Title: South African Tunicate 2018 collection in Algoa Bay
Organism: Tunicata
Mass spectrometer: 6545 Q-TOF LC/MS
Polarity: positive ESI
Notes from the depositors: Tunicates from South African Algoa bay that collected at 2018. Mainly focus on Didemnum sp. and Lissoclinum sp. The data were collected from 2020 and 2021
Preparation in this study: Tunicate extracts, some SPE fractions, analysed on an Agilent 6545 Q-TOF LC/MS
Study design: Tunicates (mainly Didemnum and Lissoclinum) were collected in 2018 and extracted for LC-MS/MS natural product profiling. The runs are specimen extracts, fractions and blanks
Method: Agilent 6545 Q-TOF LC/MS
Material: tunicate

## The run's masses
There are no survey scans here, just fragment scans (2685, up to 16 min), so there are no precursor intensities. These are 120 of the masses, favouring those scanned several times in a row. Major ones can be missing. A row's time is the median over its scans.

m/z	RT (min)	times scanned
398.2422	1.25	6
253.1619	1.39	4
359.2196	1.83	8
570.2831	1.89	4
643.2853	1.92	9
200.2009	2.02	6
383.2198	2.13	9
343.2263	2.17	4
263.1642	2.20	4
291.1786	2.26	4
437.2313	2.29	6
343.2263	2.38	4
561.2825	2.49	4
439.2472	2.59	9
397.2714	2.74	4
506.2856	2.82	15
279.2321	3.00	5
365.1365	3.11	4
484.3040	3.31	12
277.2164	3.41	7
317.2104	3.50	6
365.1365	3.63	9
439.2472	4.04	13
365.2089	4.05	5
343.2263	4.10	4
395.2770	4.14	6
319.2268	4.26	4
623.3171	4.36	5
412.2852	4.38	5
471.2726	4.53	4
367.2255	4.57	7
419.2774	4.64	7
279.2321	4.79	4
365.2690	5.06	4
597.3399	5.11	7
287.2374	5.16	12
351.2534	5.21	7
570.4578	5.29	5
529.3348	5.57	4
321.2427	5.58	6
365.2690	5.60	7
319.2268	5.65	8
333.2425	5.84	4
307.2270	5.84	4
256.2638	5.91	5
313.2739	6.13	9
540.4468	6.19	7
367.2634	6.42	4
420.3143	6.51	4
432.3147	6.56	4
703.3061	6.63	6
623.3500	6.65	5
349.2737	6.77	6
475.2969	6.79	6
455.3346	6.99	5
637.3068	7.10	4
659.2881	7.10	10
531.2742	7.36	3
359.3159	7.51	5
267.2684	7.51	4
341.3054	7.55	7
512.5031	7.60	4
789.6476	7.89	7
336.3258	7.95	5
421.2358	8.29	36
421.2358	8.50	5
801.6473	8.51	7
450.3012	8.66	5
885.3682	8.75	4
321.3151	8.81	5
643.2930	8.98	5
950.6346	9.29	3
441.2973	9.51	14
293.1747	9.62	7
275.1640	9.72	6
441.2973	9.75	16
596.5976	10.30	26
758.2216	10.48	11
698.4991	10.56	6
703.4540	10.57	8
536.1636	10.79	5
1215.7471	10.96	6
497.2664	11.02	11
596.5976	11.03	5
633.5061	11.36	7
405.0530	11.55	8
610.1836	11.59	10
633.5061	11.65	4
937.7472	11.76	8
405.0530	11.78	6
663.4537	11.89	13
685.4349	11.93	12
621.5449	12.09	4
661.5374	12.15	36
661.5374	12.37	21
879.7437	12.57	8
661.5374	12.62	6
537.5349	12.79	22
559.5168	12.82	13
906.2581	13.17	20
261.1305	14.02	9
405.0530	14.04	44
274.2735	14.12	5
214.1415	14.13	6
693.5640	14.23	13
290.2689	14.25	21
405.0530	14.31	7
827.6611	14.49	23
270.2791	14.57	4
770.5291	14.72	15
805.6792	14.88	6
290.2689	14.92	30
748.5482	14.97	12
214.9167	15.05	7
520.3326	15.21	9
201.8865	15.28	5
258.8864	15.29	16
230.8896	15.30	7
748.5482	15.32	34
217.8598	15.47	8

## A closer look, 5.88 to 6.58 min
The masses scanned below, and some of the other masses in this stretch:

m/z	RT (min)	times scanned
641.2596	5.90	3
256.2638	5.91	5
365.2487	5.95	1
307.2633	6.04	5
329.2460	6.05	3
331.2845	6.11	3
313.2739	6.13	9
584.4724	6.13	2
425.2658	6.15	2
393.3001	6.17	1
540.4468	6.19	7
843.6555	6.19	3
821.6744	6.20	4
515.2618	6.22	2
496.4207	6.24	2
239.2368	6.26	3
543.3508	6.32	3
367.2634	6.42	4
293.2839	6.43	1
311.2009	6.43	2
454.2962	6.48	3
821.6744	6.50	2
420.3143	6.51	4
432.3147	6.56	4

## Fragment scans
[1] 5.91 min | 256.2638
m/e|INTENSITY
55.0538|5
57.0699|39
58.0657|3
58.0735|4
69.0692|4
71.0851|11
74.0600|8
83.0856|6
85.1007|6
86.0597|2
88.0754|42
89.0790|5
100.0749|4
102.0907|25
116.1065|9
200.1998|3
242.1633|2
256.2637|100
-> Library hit: Palmitamide; C16H33NO; [M+H]+; CCCCCCCCCCCCCCCC(N)=O. Shorthand FA 16:0 amide. The spectrum does not place double bonds or branches.
Peaks:
55.0538 C4H7+
57.0699 C4H9+
69.0692 C5H9+
71.0851 C5H11+
74.0600 C3H8NO+
83.0856 C6H11+
85.1007 C6H13+
86.0597 C4H8NO+
88.0754 C4H10NO+
100.0749 C5H10NO+
102.0907 C5H12NO+
116.1065 C6H14NO+
256.2637 precursor

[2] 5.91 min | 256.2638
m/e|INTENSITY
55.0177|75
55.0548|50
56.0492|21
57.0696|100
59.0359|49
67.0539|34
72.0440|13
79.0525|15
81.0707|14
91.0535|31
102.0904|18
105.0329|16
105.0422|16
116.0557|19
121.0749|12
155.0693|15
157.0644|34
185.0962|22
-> Ion formula C16H34NO+; adduct and structure open.
Structure candidates for C16H33NO [M+H]+, most likely first:
Palmitamide, CCCCCCCCCCCCCCCC(N)=O, p=6%
something else, p=94%
Peaks:
55.0177 C3H3O+
55.0548 C4H7+
56.0492 C3H6N+
57.0696 C4H9+
67.0539 C5H7+
72.0440 C3H6NO+
81.0707 C6H9+
102.0904 C5H12NO+

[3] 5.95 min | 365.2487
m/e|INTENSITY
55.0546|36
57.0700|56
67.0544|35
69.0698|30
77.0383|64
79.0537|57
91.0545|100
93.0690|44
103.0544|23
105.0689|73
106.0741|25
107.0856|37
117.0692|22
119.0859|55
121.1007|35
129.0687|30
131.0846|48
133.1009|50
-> Small ions: 133.1009 C10H13+, 131.0846 C10H11+, 121.1007 C9H13+, 119.0859 C9H11+, 117.0692 C9H9+, 107.0856 C8H11+, 105.0689 C8H9+, 103.0544 C8H7+, 93.0690 C7H9+, 91.0545 C7H7+, 79.0537 C6H7+, 77.0383 C6H5+, 69.0698 C5H9+, 67.0544 C5H7+, 57.0700 C4H9+, 55.0546 C4H7+. Commonly read as 91.0545 (benzyl or tropylium), though other structures fit.

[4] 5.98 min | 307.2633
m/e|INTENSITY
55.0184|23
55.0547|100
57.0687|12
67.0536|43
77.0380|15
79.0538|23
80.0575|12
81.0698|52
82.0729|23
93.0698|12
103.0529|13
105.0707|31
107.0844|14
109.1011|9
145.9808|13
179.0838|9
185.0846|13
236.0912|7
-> Ion formula C20H35O2+; adduct and structure open.
Peaks:
55.0184 C3H3O+
55.0547 C4H7+
67.0536 C5H7+
77.0380 C6H5+
79.0538 C6H7+
81.0698 C6H9+
93.0698 C7H9+
105.0707 C8H9+
109.1011 C8H13+

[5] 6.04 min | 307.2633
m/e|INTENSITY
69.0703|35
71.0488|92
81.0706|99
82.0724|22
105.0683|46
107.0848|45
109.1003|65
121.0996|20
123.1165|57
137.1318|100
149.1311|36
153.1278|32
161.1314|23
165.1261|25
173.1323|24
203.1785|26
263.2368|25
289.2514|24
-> Ion C20H35O2+, likely [M+H]+ of C20H34O2; structure open.
Peaks:
69.0703 C5H9+
71.0488 C4H7O+
81.0706 C6H9+
107.0848 C8H11+
109.1003 C8H13+
123.1165 C9H15+
137.1318 C10H17+
153.1278 C10H17O+
161.1314 C12H17+
203.1785 C15H23+
263.2368 C18H31O+ loss of C2H4O
289.2514 C20H33O+ loss of H2O

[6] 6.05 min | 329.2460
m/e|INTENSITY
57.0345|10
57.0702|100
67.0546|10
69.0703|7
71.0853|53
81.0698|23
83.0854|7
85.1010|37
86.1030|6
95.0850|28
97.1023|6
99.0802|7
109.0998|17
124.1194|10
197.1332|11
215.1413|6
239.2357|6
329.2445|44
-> Comes out with scan 5, and the two masses fit one molecule, C20H34O2, as [M+H]+ there and [M+Na]+ here. That would make the ion C20H34NaO2+.
Peaks:
57.0345 C3H5O+
57.0702 C4H9+
67.0546 C5H7+
69.0703 C5H9+
71.0853 C5H11+
81.0698 C6H9+
83.0854 C6H11+
85.1010 C6H13+
95.0850 C7H11+
99.0802 C6H11O+
215.1413 C13H20NaO+
239.2357 C16H31O+ loss of C4H3NaO
329.2445 precursor

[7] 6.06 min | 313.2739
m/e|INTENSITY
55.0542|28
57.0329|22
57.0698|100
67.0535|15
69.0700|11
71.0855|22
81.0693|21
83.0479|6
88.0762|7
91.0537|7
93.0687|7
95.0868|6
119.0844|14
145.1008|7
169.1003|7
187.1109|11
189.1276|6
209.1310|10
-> Ion formula C19H37O3+; adduct and structure open.
Peaks:
55.0542 C4H7+
57.0329 C3H5O+
57.0698 C4H9+
67.0535 C5H7+
69.0700 C5H9+
71.0855 C5H11+
81.0693 C6H9+
91.0537 C7H7+
145.1008 C11H13+

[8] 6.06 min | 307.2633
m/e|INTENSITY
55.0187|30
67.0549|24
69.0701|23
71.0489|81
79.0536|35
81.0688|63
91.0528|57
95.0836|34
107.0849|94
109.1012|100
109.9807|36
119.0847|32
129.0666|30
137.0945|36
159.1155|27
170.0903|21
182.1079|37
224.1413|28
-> Ion formula C20H35O2+; adduct and structure open.
Peaks:
55.0187 C3H3O+
67.0549 C5H7+
69.0701 C5H9+
71.0489 C4H7O+
79.0536 C6H7+
81.0688 C6H9+
107.0849 C8H11+
109.1012 C8H13+
119.0847 C9H11+

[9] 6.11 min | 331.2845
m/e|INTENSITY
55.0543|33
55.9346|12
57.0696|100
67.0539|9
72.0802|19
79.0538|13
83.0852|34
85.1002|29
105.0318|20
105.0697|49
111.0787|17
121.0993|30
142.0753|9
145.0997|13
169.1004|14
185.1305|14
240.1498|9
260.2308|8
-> Ion C19H39O4+, likely [M+H]+ of C19H38O4; structure open.
Peaks:
55.0543 C4H7+
57.0696 C4H9+
67.0539 C5H7+
79.0538 C6H7+
83.0852 C6H11+
85.1002 C6H13+
105.0697 C8H9+

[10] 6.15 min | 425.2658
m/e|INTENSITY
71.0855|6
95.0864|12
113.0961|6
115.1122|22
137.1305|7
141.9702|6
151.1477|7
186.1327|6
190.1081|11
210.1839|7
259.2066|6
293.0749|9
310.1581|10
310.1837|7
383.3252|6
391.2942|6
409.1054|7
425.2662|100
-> Small ions: 151.1477 C11H19+, 115.1122 C7H15O+, 113.0961 C7H13O+, 95.0864 C7H11+, 71.0855 C5H11+.

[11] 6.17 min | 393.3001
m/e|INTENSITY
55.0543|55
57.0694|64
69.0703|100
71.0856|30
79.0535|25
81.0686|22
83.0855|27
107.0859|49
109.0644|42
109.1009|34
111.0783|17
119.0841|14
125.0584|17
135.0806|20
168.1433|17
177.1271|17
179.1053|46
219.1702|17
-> Ion formula C24H41O4+; adduct and structure open.
Peaks:
55.0543 C4H7+
57.0694 C4H9+
69.0703 C5H9+
71.0856 C5H11+
79.0535 C6H7+
83.0855 C6H11+
107.0859 C8H11+
109.0644 C7H9O+
109.1009 C8H13+
135.0806 C9H11O+
177.1271 C12H17O+

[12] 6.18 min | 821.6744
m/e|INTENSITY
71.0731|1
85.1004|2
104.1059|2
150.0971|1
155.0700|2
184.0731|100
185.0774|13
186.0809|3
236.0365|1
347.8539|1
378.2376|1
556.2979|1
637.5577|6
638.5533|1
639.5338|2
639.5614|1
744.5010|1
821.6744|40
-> Ion formula C45H94N2O8P+; adduct and structure open. Likely class: Glycerophospholipids.
Peaks:
184.0731 C5H15NO4P+
821.6744 precursor

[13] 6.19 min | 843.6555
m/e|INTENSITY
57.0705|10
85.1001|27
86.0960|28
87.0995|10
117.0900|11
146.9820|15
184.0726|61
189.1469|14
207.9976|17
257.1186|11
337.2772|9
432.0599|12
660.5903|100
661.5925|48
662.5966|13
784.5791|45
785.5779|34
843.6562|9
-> Ion C45H93N2NaO8P+, likely [M+Na]+ of C45H93N2O8P; structure open.
Peaks:
57.0705 C4H9+
86.0960 C5H12N+
117.0900 C6H13O2+
146.9820 C2H5NaO4P+
207.9976 C3H8NNaO6P+
784.5791 C42H84NNaO8P+ loss of C3H9N
785.5779 C41H83N2NaO8P+ loss of C4H10
843.6562 precursor

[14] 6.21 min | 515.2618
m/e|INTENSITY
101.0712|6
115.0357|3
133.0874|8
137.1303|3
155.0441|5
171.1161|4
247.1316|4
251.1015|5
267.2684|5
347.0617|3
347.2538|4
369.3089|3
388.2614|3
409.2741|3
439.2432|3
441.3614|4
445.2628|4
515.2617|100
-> Small ions: 171.1161 C13H15+, 101.0712 C4H9N2O+.

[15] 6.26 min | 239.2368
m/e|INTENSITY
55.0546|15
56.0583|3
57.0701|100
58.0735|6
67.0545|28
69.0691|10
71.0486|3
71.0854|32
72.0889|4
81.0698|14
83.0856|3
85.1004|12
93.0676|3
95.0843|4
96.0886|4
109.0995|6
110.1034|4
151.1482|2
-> Ion formula C16H31O+; adduct and structure open. Likely class: Fatty Acyls.
Peaks:
55.0546 C4H7+
57.0701 C4H9+
67.0545 C5H7+
69.0691 C5H9+
71.0854 C5H11+
81.0698 C6H9+
85.1004 C6H13+

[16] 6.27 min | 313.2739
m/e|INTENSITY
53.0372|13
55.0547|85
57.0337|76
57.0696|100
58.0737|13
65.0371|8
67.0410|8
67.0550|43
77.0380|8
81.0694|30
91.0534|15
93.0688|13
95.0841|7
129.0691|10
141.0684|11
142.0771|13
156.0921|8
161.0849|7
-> Ion formula C19H37O3+; adduct and structure open.
Structure candidates for C19H36O3 [M+H]+, most likely first:
Glycidyl Palmitate, CCCCCCCCCCCCCCCC(=O)OCC1CO1, p=9%
something else, p=91%
Peaks:
55.0547 C4H7+
57.0337 C3H5O+
57.0696 C4H9+
67.0550 C5H7+
77.0380 C6H5+
81.0694 C6H9+
91.0534 C7H7+

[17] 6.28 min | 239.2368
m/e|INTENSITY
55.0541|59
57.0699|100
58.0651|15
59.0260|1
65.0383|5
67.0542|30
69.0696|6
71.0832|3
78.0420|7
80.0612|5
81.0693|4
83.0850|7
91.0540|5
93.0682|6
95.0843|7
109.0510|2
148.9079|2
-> Ion formula C16H31O+; adduct and structure open.
Peaks:
55.0541 C4H7+
57.0699 C4H9+
65.0383 C5H5+
67.0542 C5H7+
69.0696 C5H9+
81.0693 C6H9+
83.0850 C6H11+

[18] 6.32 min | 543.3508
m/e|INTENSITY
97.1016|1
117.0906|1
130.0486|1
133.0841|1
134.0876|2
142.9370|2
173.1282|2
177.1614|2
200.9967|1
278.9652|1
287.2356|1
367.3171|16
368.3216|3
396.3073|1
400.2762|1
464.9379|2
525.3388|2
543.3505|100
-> Precursor loses C6H8O6 to 367.3171. Small ions: 97.1016 C7H13+.

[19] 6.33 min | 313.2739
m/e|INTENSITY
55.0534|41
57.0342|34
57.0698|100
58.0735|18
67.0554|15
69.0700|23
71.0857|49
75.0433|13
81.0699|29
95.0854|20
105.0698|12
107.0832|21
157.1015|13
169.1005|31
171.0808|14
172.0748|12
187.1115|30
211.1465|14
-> Ion formula C19H37O3+; adduct and structure open.
Peaks:
55.0534 C4H7+
57.0342 C3H5O+
57.0698 C4H9+
69.0700 C5H9+
71.0857 C5H11+
75.0433 C3H7O2+
81.0699 C6H9+
95.0854 C7H11+
105.0698 C8H9+

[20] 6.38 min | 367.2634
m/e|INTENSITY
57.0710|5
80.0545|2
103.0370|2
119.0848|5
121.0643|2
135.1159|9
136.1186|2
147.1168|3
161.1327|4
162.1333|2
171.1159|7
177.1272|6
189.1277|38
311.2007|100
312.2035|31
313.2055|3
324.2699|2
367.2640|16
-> Tentative composition C25H35O2+.
Peaks:
119.0848 C9H11+
135.1159 C10H15+
171.1159 C13H15+
177.1272 C12H17O+
189.1277 C13H17O+
311.2007 C21H27O2+ loss of C4H8
367.2640 precursor

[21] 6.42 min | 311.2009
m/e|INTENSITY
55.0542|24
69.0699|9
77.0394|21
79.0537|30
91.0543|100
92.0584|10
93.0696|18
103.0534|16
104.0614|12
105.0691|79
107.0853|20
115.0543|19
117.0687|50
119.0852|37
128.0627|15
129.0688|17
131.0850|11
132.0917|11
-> Ion formula C21H27O2+; adduct and structure open.
Peaks:
55.0542 C4H7+
69.0699 C5H9+
77.0394 C6H5+
79.0537 C6H7+
91.0543 C7H7+
93.0696 C7H9+
103.0534 C8H7+
104.0614 C8H8+•
105.0691 C8H9+
107.0853 C8H11+
115.0543 C9H7+
119.0852 C9H11+
128.0627 C10H8+•
129.0688 C10H9+
131.0850 C10H11+

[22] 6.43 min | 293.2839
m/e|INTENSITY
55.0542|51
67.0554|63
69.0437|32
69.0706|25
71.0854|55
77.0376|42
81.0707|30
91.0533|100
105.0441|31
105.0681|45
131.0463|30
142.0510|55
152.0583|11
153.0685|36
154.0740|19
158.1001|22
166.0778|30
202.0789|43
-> Tentative composition C20H37O+.

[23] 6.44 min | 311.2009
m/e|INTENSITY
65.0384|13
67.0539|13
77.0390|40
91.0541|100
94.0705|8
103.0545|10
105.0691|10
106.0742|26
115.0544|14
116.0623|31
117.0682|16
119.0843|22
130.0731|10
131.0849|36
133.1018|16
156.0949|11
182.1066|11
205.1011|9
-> Ion formula C21H27O2+; adduct and structure open.
Structure candidates for C21H26O2 [M+H]+, most likely first:
Gestodene, C#CC1(O)C=CC2C3CCC4=CC(=O)CCC4C3CCC21CC, p=24%
something else, p=76%
Peaks:
65.0384 C5H5+
67.0539 C5H7+
77.0390 C6H5+
91.0541 C7H7+
103.0545 C8H7+
105.0691 C8H9+
115.0544 C9H7+
116.0623 C9H8+•
131.0849 C10H11+
133.1018 C10H13+

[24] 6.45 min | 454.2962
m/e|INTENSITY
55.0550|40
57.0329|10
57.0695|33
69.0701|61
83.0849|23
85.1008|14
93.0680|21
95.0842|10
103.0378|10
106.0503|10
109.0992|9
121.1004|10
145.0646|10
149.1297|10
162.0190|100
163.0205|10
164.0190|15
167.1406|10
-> Tentative composition C28H40NO4+. This scan alone may not settle the call.
Peaks:
55.0550 C4H7+
57.0329 C3H5O+
57.0695 C4H9+
69.0701 C5H9+
83.0849 C6H11+
85.1008 C6H13+
106.0503 C3H8NO3+
121.1004 C9H13+
145.0646 C10H9O+

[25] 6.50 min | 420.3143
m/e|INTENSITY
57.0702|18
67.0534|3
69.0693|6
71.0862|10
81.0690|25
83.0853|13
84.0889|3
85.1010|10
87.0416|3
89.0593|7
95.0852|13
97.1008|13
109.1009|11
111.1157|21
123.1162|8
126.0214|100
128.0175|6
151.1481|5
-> Ion C22H46NO4S+, likely [M+H]+ of C22H45NO4S; structure open.
Peaks:
57.0702 C4H9+
69.0693 C5H9+
71.0862 C5H11+
81.0690 C6H9+
83.0853 C6H11+
85.1010 C6H13+
95.0852 C7H11+
97.1008 C7H13+
109.1009 C8H13+
123.1162 C9H15+
126.0214 C2H8NO3S+
151.1481 C11H19+

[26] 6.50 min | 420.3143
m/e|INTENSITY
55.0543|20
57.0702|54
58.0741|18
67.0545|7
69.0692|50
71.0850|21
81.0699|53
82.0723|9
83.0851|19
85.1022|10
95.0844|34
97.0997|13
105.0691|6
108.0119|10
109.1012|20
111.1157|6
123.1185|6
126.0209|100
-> Ion C22H46NO4S+, likely [M+H]+ of C22H45NO4S; structure open.
Peaks:
55.0543 C4H7+
57.0702 C4H9+
67.0545 C5H7+
69.0692 C5H9+
71.0850 C5H11+
81.0699 C6H9+
83.0851 C6H11+
105.0691 C8H9+
108.0119 C2H6NO2S+
109.1012 C8H13+
126.0209 C2H8NO3S+

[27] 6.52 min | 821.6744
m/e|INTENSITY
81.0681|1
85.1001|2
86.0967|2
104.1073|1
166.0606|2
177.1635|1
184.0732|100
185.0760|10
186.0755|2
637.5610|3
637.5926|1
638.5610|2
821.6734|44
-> Ion formula C45H94N2O8P+; adduct and structure open. Likely class: Glycerophospholipids.
Peaks:
184.0732 C5H15NO4P+
821.6734 precursor

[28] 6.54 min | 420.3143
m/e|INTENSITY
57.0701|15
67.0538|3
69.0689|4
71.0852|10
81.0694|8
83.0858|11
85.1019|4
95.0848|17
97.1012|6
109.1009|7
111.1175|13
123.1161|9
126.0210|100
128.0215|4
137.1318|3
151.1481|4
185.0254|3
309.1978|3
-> Ion C22H46NO4S+, likely [M+H]+ of C22H45NO4S; structure open.
Peaks:
57.0701 C4H9+
71.0852 C5H11+
81.0694 C6H9+
83.0858 C6H11+
95.0848 C7H11+
97.1012 C7H13+
109.1009 C8H13+
111.1175 C8H15+
123.1161 C9H15+
126.0210 C2H8NO3S+

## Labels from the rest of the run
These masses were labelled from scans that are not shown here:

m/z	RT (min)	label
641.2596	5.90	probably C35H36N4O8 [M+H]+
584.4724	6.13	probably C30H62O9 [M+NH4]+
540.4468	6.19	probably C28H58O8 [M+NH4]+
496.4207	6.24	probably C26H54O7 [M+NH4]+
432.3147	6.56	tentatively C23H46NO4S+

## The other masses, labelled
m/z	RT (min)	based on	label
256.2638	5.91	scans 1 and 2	putatively Palmitamide or an isomer, C16H33NO [M+H]+, usually a lab contaminant
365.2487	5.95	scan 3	no label
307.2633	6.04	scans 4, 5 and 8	probably C20H34O2 [M+H]+
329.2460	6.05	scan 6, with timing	probably [M+Na]+ of the molecule that gives 307.2633 (C20H34O2)
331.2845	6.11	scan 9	probably C19H38O4 [M+H]+
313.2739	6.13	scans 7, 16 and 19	C19H37O3+
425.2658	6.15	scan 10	no label
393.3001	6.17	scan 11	C24H41O4+
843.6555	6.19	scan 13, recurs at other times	probably C45H93N2O8P [M+Na]+ (perhaps background, or a peak's tail)
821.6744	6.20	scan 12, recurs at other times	C45H94N2O8P+ (perhaps background, or a peak's tail)
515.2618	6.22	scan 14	no label
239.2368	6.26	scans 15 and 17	C16H31O+
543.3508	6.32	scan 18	no label
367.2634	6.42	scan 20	tentatively C25H35O2+
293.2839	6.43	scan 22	tentatively C20H37O+
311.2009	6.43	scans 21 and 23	C21H27O2+
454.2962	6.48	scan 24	tentatively C28H40NO4+
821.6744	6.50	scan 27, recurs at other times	C45H94N2O8P+ (perhaps background, or a peak's tail)
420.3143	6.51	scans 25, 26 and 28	probably C22H45NO4S [M+H]+

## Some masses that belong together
- At 6.04 min, 2 masses probably come from one molecule, C20H34O2: 307.2633 [M+H]+ and 329.2460 [M+Na]+.